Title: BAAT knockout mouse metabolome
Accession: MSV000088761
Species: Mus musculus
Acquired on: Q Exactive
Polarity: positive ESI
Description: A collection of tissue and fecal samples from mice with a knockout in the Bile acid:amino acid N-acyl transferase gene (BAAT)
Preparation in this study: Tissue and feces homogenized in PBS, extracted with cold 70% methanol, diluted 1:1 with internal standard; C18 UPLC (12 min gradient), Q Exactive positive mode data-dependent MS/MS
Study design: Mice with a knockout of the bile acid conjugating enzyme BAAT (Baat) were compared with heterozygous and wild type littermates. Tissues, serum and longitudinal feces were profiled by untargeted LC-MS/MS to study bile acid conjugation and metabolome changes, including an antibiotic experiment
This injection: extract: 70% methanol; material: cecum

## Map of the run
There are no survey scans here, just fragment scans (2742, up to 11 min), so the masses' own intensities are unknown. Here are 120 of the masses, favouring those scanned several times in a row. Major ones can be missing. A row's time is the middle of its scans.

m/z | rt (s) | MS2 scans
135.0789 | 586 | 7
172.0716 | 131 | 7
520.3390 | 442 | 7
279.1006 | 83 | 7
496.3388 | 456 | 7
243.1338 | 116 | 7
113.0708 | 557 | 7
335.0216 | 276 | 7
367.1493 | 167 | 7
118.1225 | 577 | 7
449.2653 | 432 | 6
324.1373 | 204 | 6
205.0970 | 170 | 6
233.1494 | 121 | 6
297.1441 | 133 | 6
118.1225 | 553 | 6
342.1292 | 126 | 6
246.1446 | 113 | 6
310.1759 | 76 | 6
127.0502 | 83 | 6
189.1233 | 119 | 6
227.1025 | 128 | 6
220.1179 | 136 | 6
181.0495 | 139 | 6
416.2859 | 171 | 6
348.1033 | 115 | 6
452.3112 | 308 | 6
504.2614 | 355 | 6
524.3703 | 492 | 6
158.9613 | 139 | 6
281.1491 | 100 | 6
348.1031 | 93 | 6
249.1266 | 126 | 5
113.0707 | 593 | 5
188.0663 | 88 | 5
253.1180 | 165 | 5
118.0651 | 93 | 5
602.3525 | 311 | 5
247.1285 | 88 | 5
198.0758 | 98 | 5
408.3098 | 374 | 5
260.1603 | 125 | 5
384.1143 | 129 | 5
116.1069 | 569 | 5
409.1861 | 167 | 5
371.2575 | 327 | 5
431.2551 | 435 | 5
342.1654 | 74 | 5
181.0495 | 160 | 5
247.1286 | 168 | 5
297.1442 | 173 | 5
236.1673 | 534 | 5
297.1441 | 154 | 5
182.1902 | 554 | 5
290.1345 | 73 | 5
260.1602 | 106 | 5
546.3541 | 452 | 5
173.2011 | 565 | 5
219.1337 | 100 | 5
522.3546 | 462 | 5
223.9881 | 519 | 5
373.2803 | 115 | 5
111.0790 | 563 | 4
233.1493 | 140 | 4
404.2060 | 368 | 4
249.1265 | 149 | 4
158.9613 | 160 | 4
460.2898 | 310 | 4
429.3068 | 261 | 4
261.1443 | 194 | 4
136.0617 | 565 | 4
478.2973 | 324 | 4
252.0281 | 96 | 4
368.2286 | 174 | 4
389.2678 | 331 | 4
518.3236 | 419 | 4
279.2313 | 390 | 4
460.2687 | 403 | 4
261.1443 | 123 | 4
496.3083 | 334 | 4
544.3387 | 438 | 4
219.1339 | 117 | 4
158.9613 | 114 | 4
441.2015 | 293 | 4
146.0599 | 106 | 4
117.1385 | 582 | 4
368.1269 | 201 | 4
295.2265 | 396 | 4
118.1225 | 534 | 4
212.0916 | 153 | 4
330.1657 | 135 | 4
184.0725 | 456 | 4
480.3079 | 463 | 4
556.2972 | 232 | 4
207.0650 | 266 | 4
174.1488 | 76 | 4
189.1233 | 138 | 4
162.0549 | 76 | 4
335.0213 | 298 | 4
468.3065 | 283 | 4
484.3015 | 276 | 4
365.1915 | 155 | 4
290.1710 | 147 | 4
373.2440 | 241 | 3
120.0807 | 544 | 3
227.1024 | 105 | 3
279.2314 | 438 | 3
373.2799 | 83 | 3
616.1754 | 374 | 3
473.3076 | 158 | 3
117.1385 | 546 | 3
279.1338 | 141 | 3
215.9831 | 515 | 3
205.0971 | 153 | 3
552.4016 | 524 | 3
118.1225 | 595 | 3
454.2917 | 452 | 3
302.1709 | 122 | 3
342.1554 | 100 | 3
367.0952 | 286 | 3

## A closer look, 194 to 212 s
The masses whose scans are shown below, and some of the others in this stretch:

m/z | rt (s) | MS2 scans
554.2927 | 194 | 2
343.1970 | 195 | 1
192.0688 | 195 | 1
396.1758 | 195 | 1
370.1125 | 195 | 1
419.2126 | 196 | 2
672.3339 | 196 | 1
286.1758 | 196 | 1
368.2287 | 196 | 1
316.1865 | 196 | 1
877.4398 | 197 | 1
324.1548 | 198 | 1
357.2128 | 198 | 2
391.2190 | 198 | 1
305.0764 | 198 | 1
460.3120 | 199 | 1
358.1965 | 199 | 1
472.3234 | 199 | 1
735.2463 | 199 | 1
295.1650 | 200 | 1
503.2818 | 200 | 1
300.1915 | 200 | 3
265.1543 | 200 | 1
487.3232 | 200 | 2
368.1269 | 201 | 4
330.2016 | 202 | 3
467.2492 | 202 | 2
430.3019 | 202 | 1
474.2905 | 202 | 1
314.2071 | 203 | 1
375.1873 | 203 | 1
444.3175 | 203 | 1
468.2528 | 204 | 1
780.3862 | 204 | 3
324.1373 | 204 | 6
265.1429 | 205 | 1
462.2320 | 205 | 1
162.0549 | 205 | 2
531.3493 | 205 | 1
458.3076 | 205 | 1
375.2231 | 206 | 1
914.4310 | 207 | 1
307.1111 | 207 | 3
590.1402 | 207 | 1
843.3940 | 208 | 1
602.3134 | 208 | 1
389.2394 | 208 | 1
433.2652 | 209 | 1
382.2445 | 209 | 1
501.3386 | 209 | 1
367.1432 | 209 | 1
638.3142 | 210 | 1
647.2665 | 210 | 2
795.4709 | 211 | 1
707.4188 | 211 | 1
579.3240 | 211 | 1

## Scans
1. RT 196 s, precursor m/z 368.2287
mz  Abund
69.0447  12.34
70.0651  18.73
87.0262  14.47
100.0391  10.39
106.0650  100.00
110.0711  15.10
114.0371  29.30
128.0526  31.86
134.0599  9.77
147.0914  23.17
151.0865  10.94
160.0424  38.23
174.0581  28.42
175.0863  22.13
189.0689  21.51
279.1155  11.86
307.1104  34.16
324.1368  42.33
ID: C17H30N5O4+; most likely C17H29N5O4 as [M+H]+. No structure assigned. This scan alone may not settle the call. (p = 0.93).
Peaks: 175.0863 C10H11N2O+ loss of C7H19N3O3; 151.0865 C8H11N2O+; 147.0914 C9H11N2+; 134.0599 C8H8NO+; 110.0711 C5H8N3+; 106.0650 C7H8N+; 100.0391 C4H6NO2+; 70.0651 C4H8N+; 69.0447 C3H5N2+
Possible structures for C17H29N5O4 [M+H]+ (probability): CC(C)CC(NC(=O)C(NC(=O)C(N)Cc1cnc[nH]1)C(C)C)C(=O)O: 0.11; CCC(C)C(NC(=O)C(NC(=O)C(N)Cc1cnc[nH]1)C(C)C)C(=O)O: 0.08; other: 0.81

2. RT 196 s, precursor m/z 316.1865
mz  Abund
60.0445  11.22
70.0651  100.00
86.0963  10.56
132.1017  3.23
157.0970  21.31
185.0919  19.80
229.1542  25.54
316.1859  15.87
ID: [M+H]+ of C14H25N3O5; a weak lead is Ser-Pro-Ile, CCC(C)C(NC(=O)C1CCCN1C(=O)C(N)CO)C(=O)O or something close to it. (p = 0.56).
Peaks: 316.1859 C14H26N3O5+ precursor; 229.1542 C11H21N2O3+ loss of C3H5NO2; 185.0919 C8H13N2O3+ loss of C6H13NO2; 157.0970 C7H13N2O2+ loss of C7H13NO3; 86.0963 C5H12N+; 70.0651 C4H8N+; 60.0445 C2H6NO+

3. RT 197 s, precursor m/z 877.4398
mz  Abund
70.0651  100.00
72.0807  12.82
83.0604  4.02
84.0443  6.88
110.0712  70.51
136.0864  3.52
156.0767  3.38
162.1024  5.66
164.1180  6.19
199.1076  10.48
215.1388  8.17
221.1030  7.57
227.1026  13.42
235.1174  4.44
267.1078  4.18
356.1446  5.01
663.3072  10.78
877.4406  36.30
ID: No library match. No formula scored well. Fragments with one fitting formula: 164.1180 C9H14N3+, 162.1024 C9H12N3+, 110.0712 C5H8N3+, 84.0443 C4H6NO+, 72.0807 C4H10N+, 70.0651 C4H8N+.

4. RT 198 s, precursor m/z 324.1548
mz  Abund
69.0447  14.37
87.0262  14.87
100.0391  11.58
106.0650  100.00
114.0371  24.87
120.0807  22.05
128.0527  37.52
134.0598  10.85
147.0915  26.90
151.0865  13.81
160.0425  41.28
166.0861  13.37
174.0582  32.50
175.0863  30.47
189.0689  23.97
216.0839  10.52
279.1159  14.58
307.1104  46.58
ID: Tentative composition C15H22N3O5+.

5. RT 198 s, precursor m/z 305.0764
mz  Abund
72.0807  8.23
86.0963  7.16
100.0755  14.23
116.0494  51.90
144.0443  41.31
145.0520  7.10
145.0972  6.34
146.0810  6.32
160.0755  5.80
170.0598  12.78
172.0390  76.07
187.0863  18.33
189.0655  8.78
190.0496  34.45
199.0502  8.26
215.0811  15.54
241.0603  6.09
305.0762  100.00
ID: [M+H]+ of C14H12N2O6; a weak lead is 2-(2-oxo-1,2-dihydroquinoline-4-carboxamido)succinic acid, O=C(O)CC(NC(=O)c1cc(O)nc2ccccc12)C(=O)O or something close to it. (p = 0.51). Likely class: Carboxylic acids and derivatives.
Peaks: 305.0762 C14H13N2O6+ precursor; 241.0603 C13H9N2O3+ loss of CH2O2 + H2O; 215.0811 C12H11N2O2+ loss of C2H2O4; 199.0502 C11H7N2O2+ loss of C3H6O4; 190.0496 C10H8NO3+ loss of C4H5NO3; 189.0655 C10H9N2O2+ loss of C4H4O4; 187.0863 C11H11N2O+ loss of C3H2O5; 172.0390 C10H6NO2+ loss of C4H7NO4; 170.0598 C11H8NO+ loss of C3H5NO5; 160.0755 C10H10NO+ loss of C4H3NO5; 144.0443 C9H6NO+ loss of C5H7NO5; 116.0494 C8H6N+ loss of C6H7NO6
Possible structures for C14H12N2O6 [M+H]+ (probability): 2-(2-oxo-1,2-dihydroquinoline-4-carboxamido)succinic acid, O=C(O)CC(NC(=O)c1cc(O)nc2ccccc12)C(=O)O: 0.17; other: 0.83

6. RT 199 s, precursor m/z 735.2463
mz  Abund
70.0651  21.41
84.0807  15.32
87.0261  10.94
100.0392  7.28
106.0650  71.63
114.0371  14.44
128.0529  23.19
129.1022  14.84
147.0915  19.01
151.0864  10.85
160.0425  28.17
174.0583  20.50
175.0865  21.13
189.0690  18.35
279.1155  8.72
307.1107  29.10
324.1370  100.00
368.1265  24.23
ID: Tentative composition C32H43N6O10S2+. (p = 0.89). Likely class: Carboxylic acids and derivatives.
Peaks: 175.0865 C10H11N2O+; 174.0583 C7H12NO2S+; 160.0425 C6H10NO2S+; 151.0864 C8H11N2O+; 147.0915 C9H11N2+; 129.1022 C6H13N2O+; 128.0529 C6H10NS+; 114.0371 C5H8NS+; 106.0650 C7H8N+; 100.0392 C4H6NO2+; 87.0261 C4H7S+; 84.0807 C5H10N+; 70.0651 C4H8N+

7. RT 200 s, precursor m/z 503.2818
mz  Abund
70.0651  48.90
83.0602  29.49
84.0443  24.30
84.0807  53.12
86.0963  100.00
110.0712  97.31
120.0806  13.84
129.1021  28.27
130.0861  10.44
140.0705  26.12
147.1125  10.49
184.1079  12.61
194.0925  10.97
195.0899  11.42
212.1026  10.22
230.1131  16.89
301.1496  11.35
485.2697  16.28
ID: C21H39N6O8+; most likely C21H38N6O8 as [M+H]+. No structure assigned. (p = 0.77).
Peaks: 485.2697 C21H37N6O7+ loss of H2O; 301.1496 C12H21N4O5+; 230.1131 C9H16N3O4+; 212.1026 C9H14N3O3+; 194.0925 C9H12N3O2+; 184.1079 C8H14N3O2+; 147.1125 C6H15N2O2+; 140.0705 C7H10NO2+; 130.0861 C6H12NO2+; 129.1021 C6H13N2O+; 120.0806 C8H10N+; 110.0712 C5H8N3+; 86.0963 C5H12N+; 84.0807 C5H10N+; 84.0443 C4H6NO+; 83.0602 C4H7N2+; 70.0651 C4H8N+
Possible structures for C21H38N6O8 [M+H]+ (probability): CC(C)CC(NC(=O)C(C)NC(=O)C(NC(=O)C(N)CCC(N)=O)C(C)O)C(=O)NC(C)C(=O)O (in silico): 0.12; other: 0.88

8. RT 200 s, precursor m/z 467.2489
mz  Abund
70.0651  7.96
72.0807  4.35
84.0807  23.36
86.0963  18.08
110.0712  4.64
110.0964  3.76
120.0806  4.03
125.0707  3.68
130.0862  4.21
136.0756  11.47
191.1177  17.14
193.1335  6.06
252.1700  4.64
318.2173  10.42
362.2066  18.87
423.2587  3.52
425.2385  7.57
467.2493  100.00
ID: Tentative composition C22H35N4O7+. (p = 0.66). Likely class: Carboxylic acids and derivatives.
Peaks: 467.2493 C22H35N4O7+ precursor; 425.2385 C20H33N4O6+ loss of C2H2O; 423.2587 C21H35N4O5+ loss of CO2; 362.2066 C19H28N3O4+ loss of C3H7NO3; 318.2173 C18H28N3O2+ loss of C4H7NO5; 252.1700 C13H22N3O2+; 193.1335 C11H17N2O+; 191.1177 C11H15N2O+; 136.0756 C8H10NO+; 130.0862 C6H12NO2+; 125.0707 C6H9N2O+; 120.0806 C8H10N+; 110.0964 C7H12N+; 110.0712 C5H8N3+; 86.0963 C5H12N+; 84.0807 C5H10N+; 72.0807 C4H10N+; 70.0651 C4H8N+
Possible structures for C22H34N4O7 [M+H]+ (probability): CC(=O)NC(CCCCN=c1ccn(CCCCC(NC(C)=O)C(=O)O)c(C)c1O)C(=O)O: 0.11; other: 0.89

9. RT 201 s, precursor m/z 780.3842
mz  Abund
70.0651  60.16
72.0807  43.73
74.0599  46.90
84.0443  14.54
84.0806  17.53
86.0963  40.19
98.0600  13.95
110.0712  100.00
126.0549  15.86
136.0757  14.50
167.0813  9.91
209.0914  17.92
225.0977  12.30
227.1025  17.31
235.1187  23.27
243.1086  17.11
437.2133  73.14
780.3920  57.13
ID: Tentative composition C34H54N9O12+. (p = 0.59).
Peaks: 780.3920 C34H54N9O12+ precursor; 243.1086 C9H15N4O4+; 235.1187 C11H15N4O2+; 227.1025 C10H15N2O4+; 225.0977 C9H13N4O3+; 209.0914 C10H13N2O3+; 167.0813 C8H11N2O2+; 136.0757 C8H10NO+; 126.0549 C6H8NO2+; 110.0712 C5H8N3+; 98.0600 C5H8NO+; 86.0963 C5H12N+; 84.0806 C5H10N+; 84.0443 C4H6NO+; 74.0599 C3H8NO+; 72.0807 C4H10N+; 70.0651 C4H8N+
Possible structures for C34H53N9O12 [M+H]+ (probability): CC(=O)NC(C(=O)NC(C(=O)NC(C(=O)N1CCCC1C(=O)N1CCCC1C(=O)NC(Cc1cnc[nH]1)C(=O)NC(CO)C(=O)O)C(C)C)C(C)O)C(C)O (in silico): 0.14; other: 0.86

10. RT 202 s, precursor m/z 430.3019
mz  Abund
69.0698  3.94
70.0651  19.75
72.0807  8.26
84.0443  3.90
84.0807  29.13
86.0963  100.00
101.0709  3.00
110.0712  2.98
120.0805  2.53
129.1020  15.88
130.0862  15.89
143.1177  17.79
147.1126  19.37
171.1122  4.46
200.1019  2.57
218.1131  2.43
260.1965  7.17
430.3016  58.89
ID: [M+H]+ of C20H39N5O5; a weak lead is CCC(C)C(N)C(=O)NC(C(=O)NC(C)C(=O)NC(CCCCN)C(=O)O)C(C)C or something close to it. (p = 0.52). Likely class: Polypeptides.
Peaks: 430.3016 C20H40N5O5+ precursor; 260.1965 C12H26N3O3+ loss of C8H14N2O2; 171.1122 C8H15N2O2+; 147.1126 C6H15N2O2+; 143.1177 C7H15N2O+; 130.0862 C6H12NO2+; 129.1020 C6H13N2O+; 86.0963 C5H12N+; 84.0807 C5H10N+; 72.0807 C4H10N+; 70.0651 C4H8N+

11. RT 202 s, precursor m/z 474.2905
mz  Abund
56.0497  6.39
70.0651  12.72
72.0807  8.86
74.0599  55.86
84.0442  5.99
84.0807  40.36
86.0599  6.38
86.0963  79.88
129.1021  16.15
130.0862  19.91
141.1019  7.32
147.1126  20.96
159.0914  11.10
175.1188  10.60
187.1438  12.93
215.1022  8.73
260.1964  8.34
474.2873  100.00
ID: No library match. Ranked ion formulas (unconfirmed): C21H40N5O7+, score 0.18. Fragments with one fitting formula: 159.0914 C10H11N2+, 147.1126 C6H15N2O2+, 141.1019 C7H13N2O+, 130.0862 C6H12NO2+, 129.1021 C6H13N2O+, 86.0963 C5H12N+, 86.0599 C4H8NO+, 84.0807 C5H10N+, 84.0442 C4H6NO+, 74.0599 C3H8NO+, 72.0807 C4H10N+, 70.0651 C4H8N+, 56.0497 C3H6N+.

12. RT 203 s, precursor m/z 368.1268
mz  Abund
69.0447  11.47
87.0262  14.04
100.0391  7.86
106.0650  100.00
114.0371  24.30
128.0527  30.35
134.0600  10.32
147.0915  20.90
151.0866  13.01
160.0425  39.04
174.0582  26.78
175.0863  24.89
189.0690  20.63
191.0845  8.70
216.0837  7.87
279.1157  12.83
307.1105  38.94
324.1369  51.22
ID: [M+H]+ of C16H21N3O5S; a weak lead is CC1(C)SC(C(NC(=O)C(N)c2ccccc2)C(=O)O)NC1C(=O)O or something close to it. (p = 0.59). Likely class: Carboxylic acids and derivatives.
Peaks: 324.1369 C15H22N3O3S+ loss of CO2; 307.1105 C15H19N2O3S+ loss of CH3NO2; 279.1157 C14H19N2O2S+ loss of C2H3NO3; 216.0837 C13H14NS+ loss of C3H8N2O5; 175.0863 C10H11N2O+ loss of C6H11NO4S; 174.0582 C7H12NO2S+ loss of C9H10N2O3; 160.0425 C6H10NO2S+; 151.0866 C8H11N2O+; 147.0915 C9H11N2+; 134.0600 C8H8NO+; 128.0527 C6H10NS+; 114.0371 C5H8NS+; 106.0650 C7H8N+; 100.0391 C4H6NO2+; 87.0262 C4H7S+; 69.0447 C3H5N2+

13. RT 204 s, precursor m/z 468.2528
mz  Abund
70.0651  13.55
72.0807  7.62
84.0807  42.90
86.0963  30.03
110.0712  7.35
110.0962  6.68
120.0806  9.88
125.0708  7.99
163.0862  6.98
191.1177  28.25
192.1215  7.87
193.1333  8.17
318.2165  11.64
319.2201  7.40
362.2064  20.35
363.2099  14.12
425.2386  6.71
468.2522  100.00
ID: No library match. Ranked ion formulas (unconfirmed): C23H38N3O5S+, score 0.14. Fragments with one fitting formula: 125.0708 C6H9N2O+, 120.0806 C8H10N+, 110.0962 C7H12N+, 110.0712 C5H8N3+, 86.0963 C5H12N+, 84.0807 C5H10N+, 72.0807 C4H10N+, 70.0651 C4H8N+.

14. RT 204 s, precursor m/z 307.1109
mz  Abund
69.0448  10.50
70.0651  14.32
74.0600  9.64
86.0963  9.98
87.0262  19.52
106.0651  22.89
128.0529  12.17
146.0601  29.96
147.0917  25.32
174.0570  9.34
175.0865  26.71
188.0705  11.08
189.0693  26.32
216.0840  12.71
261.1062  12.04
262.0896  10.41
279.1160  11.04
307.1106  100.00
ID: Tentative composition C15H19N2O3S+. This scan alone may not settle the call. (p = 0.73).
Peaks: 307.1106 C15H19N2O3S+ precursor; 279.1160 C14H19N2O2S+ loss of CO; 262.0896 C14H16NO2S+ loss of CH3NO; 261.1062 C14H17N2OS+ loss of CH2O2; 216.0840 C13H14NS+ loss of C2H5NO3; 189.0693 C7H13N2O2S+ loss of C8H6O; 188.0705 C11H10NO2+ loss of C4H9NOS; 175.0865 C10H11N2O+ loss of C5H8O2S; 147.0917 C9H11N2+ loss of C6H8O3S; 146.0601 C9H8NO+ loss of C6H11NO2S; 128.0529 C6H10NS+ loss of C9H9NO3; 106.0651 C7H8N+; 87.0262 C4H7S+; 86.0963 C5H12N+; 74.0600 C3H8NO+; 70.0651 C4H8N+; 69.0448 C3H5N2+

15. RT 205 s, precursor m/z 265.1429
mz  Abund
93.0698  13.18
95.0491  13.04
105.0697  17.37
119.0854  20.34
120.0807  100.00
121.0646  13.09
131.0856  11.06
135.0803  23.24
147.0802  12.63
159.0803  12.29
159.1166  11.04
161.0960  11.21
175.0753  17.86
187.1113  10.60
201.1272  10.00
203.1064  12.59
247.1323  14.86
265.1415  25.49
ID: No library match. No formula scored well. Neutral losses: H2O to 247.1323, CH2O2 + H2O to 201.1272, C6H10O4 to 119.0854. Fragments with one fitting formula: 159.1166 C12H15+, 135.0803 C9H11O+, 131.0856 C10H11+, 121.0646 C8H9O+, 120.0807 C8H10N+, 119.0854 C9H11+, 105.0697 C8H9+, 95.0491 C6H7O+, 93.0698 C7H9+.

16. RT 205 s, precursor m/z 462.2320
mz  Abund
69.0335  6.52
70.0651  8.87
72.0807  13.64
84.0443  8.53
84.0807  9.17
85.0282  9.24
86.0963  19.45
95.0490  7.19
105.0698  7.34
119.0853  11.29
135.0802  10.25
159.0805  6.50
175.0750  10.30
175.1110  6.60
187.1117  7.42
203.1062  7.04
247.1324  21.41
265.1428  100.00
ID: [M+NH4]+ of C21H32O10; a weak lead is dihydrophaseic acid 4-O-glucoside, CC(C=CC1(O)C2(C)COC1(C)CC(OC1OC(CO)C(O)C(O)C1O)C2)=CC(=O)O or something close to it. (p = 0.60). Likely class: Prenol lipids.
Peaks: 265.1428 C15H21O4+ loss of C6H15NO6; 247.1324 C15H19O3+; 203.1062 C13H15O2+; 187.1117 C13H15O+; 175.1110 C12H15O+; 175.0750 C11H11O2+; 159.0805 C11H11O+; 135.0802 C9H11O+; 119.0853 C9H11+; 105.0698 C8H9+; 95.0490 C6H7O+; 85.0282 C4H5O2+; 69.0335 C4H5O+

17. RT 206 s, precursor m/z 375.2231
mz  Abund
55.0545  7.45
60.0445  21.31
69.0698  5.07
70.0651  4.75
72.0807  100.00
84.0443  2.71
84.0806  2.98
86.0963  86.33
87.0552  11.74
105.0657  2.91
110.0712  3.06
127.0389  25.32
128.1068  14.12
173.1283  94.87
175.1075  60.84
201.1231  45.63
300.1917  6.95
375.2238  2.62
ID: C16H31N4O6+; most likely C16H30N4O6 as [M+H]+. No structure assigned. (p = 0.98).
Peaks: 375.2238 C16H31N4O6+ precursor; 300.1917 C14H26N3O4+ loss of C2H5NO2; 201.1231 C9H17N2O3+ loss of C7H14N2O3; 175.1075 C7H15N2O3+; 173.1283 C8H17N2O2+; 128.1068 C7H14NO+; 127.0389 C6H7O3+; 87.0552 C3H7N2O+; 86.0963 C5H12N+; 72.0807 C4H10N+; 70.0651 C4H8N+; 69.0698 C5H9+; 60.0445 C2H6NO+; 55.0545 C4H7+
Possible structures for C16H30N4O6 [M+H]+ (probability): CCC(C)C(NC(=O)C(N)CO)C(=O)NC(C(=O)NCC(=O)O)C(C)C (in silico): 0.07; CC(C)CC(NC(=O)C(N)CO)C(=O)NC(C(=O)NCC(=O)O)C(C)C (in silico): 0.05; other: 0.88

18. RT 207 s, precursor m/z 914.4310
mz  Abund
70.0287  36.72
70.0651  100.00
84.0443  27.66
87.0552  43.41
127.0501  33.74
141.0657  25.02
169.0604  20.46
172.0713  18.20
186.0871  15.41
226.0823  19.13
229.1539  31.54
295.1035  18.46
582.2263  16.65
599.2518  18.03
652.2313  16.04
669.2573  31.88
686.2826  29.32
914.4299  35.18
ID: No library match. No formula scored well. Fragments with one fitting formula: 172.0713 C6H10N3O3+, 169.0604 C7H9N2O3+, 141.0657 C6H9N2O2+, 127.0501 C5H7N2O2+, 87.0552 C3H7N2O+, 84.0443 C4H6NO+, 70.0651 C4H8N+, 70.0287 C3H4NO+.

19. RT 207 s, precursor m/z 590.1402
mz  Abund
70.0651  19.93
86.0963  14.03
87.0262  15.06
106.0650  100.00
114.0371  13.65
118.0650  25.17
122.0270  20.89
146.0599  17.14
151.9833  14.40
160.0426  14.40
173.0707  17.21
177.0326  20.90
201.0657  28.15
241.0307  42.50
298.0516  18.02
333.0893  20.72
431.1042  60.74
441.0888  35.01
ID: C22H32N5O8S3+; most likely C22H31N5O8S3 as [M+H]+. No structure assigned. (p = 0.87).
Peaks: 441.0888 C17H21N4O6S2+ loss of C5H11NO2S; 431.1042 C16H23N4O6S2+ loss of C6H9NO2S; 173.0707 C10H9N2O+; 160.0426 C6H10NO2S+; 146.0599 C9H8NO+; 122.0270 C3H8NO2S+; 118.0650 C8H8N+; 114.0371 C5H8NS+; 106.0650 C7H8N+; 87.0262 C4H7S+; 86.0963 C5H12N+; 70.0651 C4H8N+
Possible structures for C22H31N5O8S3 [M+H]+ (probability): CC1(C)SC(C(NC(=O)C(N)c2ccccc2)C(=O)NC(CSSCC(N)C(=O)O)C(=O)O)NC1C(=O)O (in silico): 0.23; other: 0.77

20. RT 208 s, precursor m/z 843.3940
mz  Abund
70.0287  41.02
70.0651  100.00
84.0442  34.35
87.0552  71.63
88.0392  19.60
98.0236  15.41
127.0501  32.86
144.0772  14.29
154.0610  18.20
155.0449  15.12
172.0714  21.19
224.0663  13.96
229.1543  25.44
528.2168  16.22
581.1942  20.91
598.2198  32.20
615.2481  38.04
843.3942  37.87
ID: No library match. No formula scored well. Fragments with one fitting formula: 172.0714 C6H10N3O3+, 155.0449 C6H7N2O3+, 154.0610 C6H8N3O2+, 127.0501 C5H7N2O2+, 98.0236 C4H4NO2+, 88.0392 C3H6NO2+, 87.0552 C3H7N2O+, 84.0442 C4H6NO+, 70.0651 C4H8N+, 70.0287 C3H4NO+.

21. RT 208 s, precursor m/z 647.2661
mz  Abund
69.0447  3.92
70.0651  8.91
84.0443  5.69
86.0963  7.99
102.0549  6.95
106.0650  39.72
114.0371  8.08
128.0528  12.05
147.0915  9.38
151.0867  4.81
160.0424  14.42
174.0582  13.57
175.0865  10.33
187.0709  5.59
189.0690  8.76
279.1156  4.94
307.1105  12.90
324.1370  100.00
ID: Tentative composition C30H43N6O6S2+. (p = 0.86). Likely class: Carboxylic acids and derivatives.
Peaks: 187.0709 C7H11N2O4+; 175.0865 C10H11N2O+; 174.0582 C7H12NO2S+; 160.0424 C6H10NO2S+; 151.0867 C8H11N2O+; 147.0915 C9H11N2+; 128.0528 C6H10NS+; 114.0371 C5H8NS+; 106.0650 C7H8N+; 102.0549 C4H8NO2+; 86.0963 C5H12N+; 84.0443 C4H6NO+; 70.0651 C4H8N+

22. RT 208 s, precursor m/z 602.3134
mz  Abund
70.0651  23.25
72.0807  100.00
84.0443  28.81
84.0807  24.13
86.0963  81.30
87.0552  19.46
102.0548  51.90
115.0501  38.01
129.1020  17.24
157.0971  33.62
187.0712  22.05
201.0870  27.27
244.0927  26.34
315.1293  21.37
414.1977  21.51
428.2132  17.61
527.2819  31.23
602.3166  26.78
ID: C25H44N7O10+; most likely C25H43N7O10 as [M+H]+. No structure assigned. (p = 0.98). Likely class: Polypeptides.
Peaks: 602.3166 C25H44N7O10+ precursor; 527.2819 C23H39N6O8+ loss of C2H5NO2; 428.2132 C18H30N5O7+ loss of C7H14N2O3; 414.1977 C17H28N5O7+ loss of C8H16N2O3; 244.0927 C9H14N3O5+; 201.0870 C8H13N2O4+; 187.0712 C7H11N2O4+; 157.0971 C7H13N2O2+; 129.1020 C6H13N2O+; 115.0501 C4H7N2O2+; 102.0548 C4H8NO2+; 87.0552 C3H7N2O+; 86.0963 C5H12N+; 84.0807 C5H10N+; 84.0443 C4H6NO+; 72.0807 C4H10N+; 70.0651 C4H8N+

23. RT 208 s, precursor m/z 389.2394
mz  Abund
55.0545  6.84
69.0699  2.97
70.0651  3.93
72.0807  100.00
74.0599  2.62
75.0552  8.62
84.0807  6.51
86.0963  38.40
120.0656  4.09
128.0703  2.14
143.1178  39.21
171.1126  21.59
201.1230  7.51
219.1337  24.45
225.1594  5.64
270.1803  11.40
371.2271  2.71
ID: C17H33N4O6+; most likely C17H32N4O6 as [M+H]+. No structure assigned. (p = 1.00). Likely class: Polypeptides.
Peaks: 270.1803 C13H24N3O3+ loss of C4H9NO3; 225.1594 C12H21N2O2+ loss of C5H12N2O4; 219.1337 C9H19N2O4+ loss of C8H14N2O2; 201.1230 C9H17N2O3+ loss of C8H16N2O3; 171.1126 C8H15N2O2+; 143.1178 C7H15N2O+; 120.0656 C4H10NO3+; 86.0963 C5H12N+; 84.0807 C5H10N+; 75.0552 C2H7N2O+; 72.0807 C4H10N+; 55.0545 C4H7+
Possible structures for C17H32N4O6 [M+H]+ (probability): CCC(C)C(NC(=O)CN)C(=O)NC(C(=O)NC(C(=O)O)C(C)O)C(C)C (in silico): 0.13; other: 0.87

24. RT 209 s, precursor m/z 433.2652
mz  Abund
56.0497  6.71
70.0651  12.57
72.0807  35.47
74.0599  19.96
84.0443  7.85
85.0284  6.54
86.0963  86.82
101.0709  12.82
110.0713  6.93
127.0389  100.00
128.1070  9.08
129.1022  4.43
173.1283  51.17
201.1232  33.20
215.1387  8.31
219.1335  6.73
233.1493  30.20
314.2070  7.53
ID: C19H37N4O7+; most likely C19H36N4O7 as [M+H]+. No structure assigned. (p = 0.98).
Peaks: 314.2070 C15H28N3O4+ loss of C4H9NO3; 233.1493 C10H21N2O4+; 219.1335 C9H19N2O4+; 215.1387 C10H19N2O3+; 201.1232 C9H17N2O3+; 173.1283 C8H17N2O2+; 129.1022 C6H13N2O+; 128.1070 C7H14NO+; 127.0389 C6H7O3+; 110.0713 C5H8N3+; 101.0709 C4H9N2O+; 86.0963 C5H12N+; 85.0284 C4H5O2+; 84.0443 C4H6NO+; 74.0599 C3H8NO+; 72.0807 C4H10N+; 70.0651 C4H8N+; 56.0497 C3H6N+

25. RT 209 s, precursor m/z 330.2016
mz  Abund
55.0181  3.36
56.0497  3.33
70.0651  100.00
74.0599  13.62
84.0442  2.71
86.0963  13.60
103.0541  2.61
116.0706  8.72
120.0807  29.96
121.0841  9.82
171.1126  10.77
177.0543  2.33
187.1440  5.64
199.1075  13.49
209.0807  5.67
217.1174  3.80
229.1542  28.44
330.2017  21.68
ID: [M+H]+ of C15H27N3O5; a weak lead is Ile-Thr-Pro, CCC(C)C(N)C(=O)NC(C(=O)N1CCCC1C(=O)O)C(C)O or something close to it. (p = 0.51). Likely class: Carboxylic acids and derivatives.
Peaks: 330.2017 C15H28N3O5+ precursor; 229.1542 C11H21N2O3+ loss of C4H7NO2; 199.1075 C9H15N2O3+ loss of C6H13NO2; 187.1440 C9H19N2O2+ loss of C6H9NO3; 171.1126 C8H15N2O2+ loss of C7H13NO3; 120.0807 C8H10N+; 116.0706 C5H10NO2+; 86.0963 C5H12N+; 74.0599 C3H8NO+; 70.0651 C4H8N+

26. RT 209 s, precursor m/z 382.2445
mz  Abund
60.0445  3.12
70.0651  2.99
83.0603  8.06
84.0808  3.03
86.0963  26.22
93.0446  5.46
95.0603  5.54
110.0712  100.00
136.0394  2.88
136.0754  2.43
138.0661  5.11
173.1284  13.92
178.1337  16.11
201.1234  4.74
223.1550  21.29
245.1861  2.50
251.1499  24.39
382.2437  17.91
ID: C18H32N5O4+; most likely C18H31N5O4 as [M+H]+. No structure assigned. (p = 0.96). Likely class: Polypeptides.
Peaks: 382.2437 C18H32N5O4+ precursor; 251.1499 C12H19N4O2+ loss of C6H13NO2; 223.1550 C11H19N4O+ loss of C7H13NO3; 201.1234 C9H17N2O3+ loss of C9H15N3O; 178.1337 C10H16N3+; 173.1284 C8H17N2O2+; 138.0661 C6H8N3O+; 110.0712 C5H8N3+; 95.0603 C5H7N2+; 93.0446 C5H5N2+; 86.0963 C5H12N+; 83.0603 C4H7N2+
Possible structures for C18H31N5O4 [M+H]+ (probability): CC(C)CC(N)C(=O)NC(Cc1cnc[nH]1)C(=O)NC(CC(C)C)C(=O)O: 0.15; CCC(C)C(NC(=O)C(Cc1cnc[nH]1)NC(=O)C(N)CC(C)C)C(=O)O: 0.09; CCC(C)C(N)C(=O)NC(Cc1cnc[nH]1)C(=O)NC(CC(C)C)C(=O)O: 0.05; CCC(C)C(N)C(=O)NC(Cc1cnc[nH]1)C(=O)NC(C(=O)O)C(C)CC: 0.04; other: 0.67

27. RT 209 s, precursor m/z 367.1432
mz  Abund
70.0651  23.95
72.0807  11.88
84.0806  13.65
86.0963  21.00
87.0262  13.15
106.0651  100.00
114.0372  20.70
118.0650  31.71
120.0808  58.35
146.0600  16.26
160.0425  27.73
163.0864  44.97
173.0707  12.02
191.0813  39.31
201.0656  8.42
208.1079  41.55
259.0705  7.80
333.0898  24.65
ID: C16H23N4O4S+; most likely C16H22N4O4S as [M+H]+. No structure assigned. (p = 0.74).
Peaks: 259.0705 C13H11N2O4+; 208.1079 C10H14N3O2+ loss of C6H9NO2S; 191.0813 C10H11N2O2+ loss of C6H12N2O2S; 173.0707 C10H9N2O+ loss of C6H14N2O3S; 163.0864 C9H11N2O+; 160.0425 C6H10NO2S+; 146.0600 C9H8NO+; 120.0808 C8H10N+; 118.0650 C8H8N+; 114.0372 C5H8NS+; 106.0651 C7H8N+; 87.0262 C4H7S+; 86.0963 C5H12N+; 84.0806 C5H10N+; 72.0807 C4H10N+; 70.0651 C4H8N+
Possible structures (probability): Ampicillin, CC1(C)SC2C(NC(=O)C(N)c3ccccc3)C(=O)N2C1C(=O)O as [M+NH4]+: 0.19; CC1(C)SC(C(NC(=O)C(N)c2ccccc2)C(N)=O)NC1C(=O)O as [M+H]+ (in silico): 0.07; other: 0.74

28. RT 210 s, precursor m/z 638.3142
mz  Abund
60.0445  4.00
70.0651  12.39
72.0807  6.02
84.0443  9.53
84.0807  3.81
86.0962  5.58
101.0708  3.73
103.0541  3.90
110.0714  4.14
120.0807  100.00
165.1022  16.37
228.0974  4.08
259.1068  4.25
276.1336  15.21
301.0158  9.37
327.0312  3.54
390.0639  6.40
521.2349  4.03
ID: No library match. No formula scored well. Fragments with one fitting formula: 165.1022 C9H13N2O+, 120.0807 C8H10N+, 86.0962 C5H12N+, 84.0443 C4H6NO+, 72.0807 C4H10N+, 70.0651 C4H8N+.

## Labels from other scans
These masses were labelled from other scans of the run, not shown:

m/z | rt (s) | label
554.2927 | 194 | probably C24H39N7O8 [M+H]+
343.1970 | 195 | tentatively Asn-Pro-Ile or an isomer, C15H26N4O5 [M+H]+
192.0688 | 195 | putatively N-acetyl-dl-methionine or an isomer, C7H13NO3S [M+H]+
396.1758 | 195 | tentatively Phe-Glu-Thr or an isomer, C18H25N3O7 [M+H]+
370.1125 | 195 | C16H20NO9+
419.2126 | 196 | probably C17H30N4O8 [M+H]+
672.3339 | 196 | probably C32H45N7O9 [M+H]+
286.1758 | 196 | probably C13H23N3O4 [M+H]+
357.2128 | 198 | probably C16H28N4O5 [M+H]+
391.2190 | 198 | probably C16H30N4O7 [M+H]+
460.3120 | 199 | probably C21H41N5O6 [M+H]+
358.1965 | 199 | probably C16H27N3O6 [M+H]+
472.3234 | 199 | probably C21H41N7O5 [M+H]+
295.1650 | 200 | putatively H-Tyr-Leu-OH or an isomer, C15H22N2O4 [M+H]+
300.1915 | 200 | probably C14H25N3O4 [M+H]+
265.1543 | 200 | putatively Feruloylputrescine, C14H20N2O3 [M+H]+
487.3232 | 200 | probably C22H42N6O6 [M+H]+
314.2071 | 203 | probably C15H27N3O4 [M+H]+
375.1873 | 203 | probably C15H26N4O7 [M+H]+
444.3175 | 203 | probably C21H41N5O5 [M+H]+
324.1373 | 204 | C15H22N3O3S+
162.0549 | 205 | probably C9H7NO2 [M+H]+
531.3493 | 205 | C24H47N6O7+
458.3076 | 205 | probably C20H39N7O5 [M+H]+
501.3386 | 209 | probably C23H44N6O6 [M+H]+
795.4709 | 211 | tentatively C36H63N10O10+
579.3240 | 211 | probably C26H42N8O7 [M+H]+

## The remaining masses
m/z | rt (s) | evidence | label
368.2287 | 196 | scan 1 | probably C17H29N5O4 [M+H]+
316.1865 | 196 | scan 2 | tentatively Ser-Pro-Ile or an isomer, C14H25N3O5 [M+H]+
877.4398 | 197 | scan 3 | unknown
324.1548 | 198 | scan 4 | tentatively C15H22N3O5+
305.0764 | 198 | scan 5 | tentatively 2-(2-oxo-1,2-dihydroquinoline-4-carboxamido)succinic acid or an isomer, C14H12N2O6 [M+H]+
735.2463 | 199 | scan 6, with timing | probably [2M+H]+ of the molecule that gives 368.1269 (C16H21N3O5S)
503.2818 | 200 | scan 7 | probably C21H38N6O8 [M+H]+
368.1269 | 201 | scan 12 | tentatively CC1(C)SC(C(NC(=O)C(N)c2ccccc2)C(=O)O)NC1C(=O)O or an isomer, C16H21N3O5S [M+H]+
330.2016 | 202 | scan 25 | tentatively Ile-Thr-Pro or an isomer, C15H27N3O5 [M+H]+
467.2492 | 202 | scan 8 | tentatively C22H35N4O7+
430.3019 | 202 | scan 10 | tentatively CCC(C)C(N)C(=O)NC(C(=O)NC(C)C(=O)NC(CCCCN)C(=O)O)C(C)C or an isomer, C20H39N5O5 [M+H]+
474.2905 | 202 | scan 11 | unknown
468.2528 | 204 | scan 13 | unknown
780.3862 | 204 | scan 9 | tentatively C34H54N9O12+
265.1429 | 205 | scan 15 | unknown
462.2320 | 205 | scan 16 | tentatively dihydrophaseic acid 4-O-glucoside or an isomer, C21H32O10 [M+NH4]+
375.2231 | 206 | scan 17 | probably C16H30N4O6 [M+H]+
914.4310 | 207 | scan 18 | unknown
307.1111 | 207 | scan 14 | tentatively C15H19N2O3S+
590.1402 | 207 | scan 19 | probably C22H31N5O8S3 [M+H]+
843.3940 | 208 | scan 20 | unknown
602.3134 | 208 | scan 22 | probably C25H43N7O10 [M+H]+
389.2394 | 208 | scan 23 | probably C17H32N4O6 [M+H]+
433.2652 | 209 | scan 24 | probably C19H36N4O7 [M+H]+
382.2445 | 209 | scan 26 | probably C18H31N5O4 [M+H]+
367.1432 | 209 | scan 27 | probably C16H22N4O4S [M+H]+
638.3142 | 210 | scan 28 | unknown
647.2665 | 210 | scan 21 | tentatively C30H43N6O6S2+
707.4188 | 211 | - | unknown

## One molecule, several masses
- At 201 s, 2 masses probably come from one molecule, tentatively CC1(C)SC(C(NC(=O)C(N)c2ccccc2)C(=O)O)NC1C(=O)O or an isomer (C16H21N3O5S): 368.1269 [M+H]+ and 735.2463 [2M+H]+.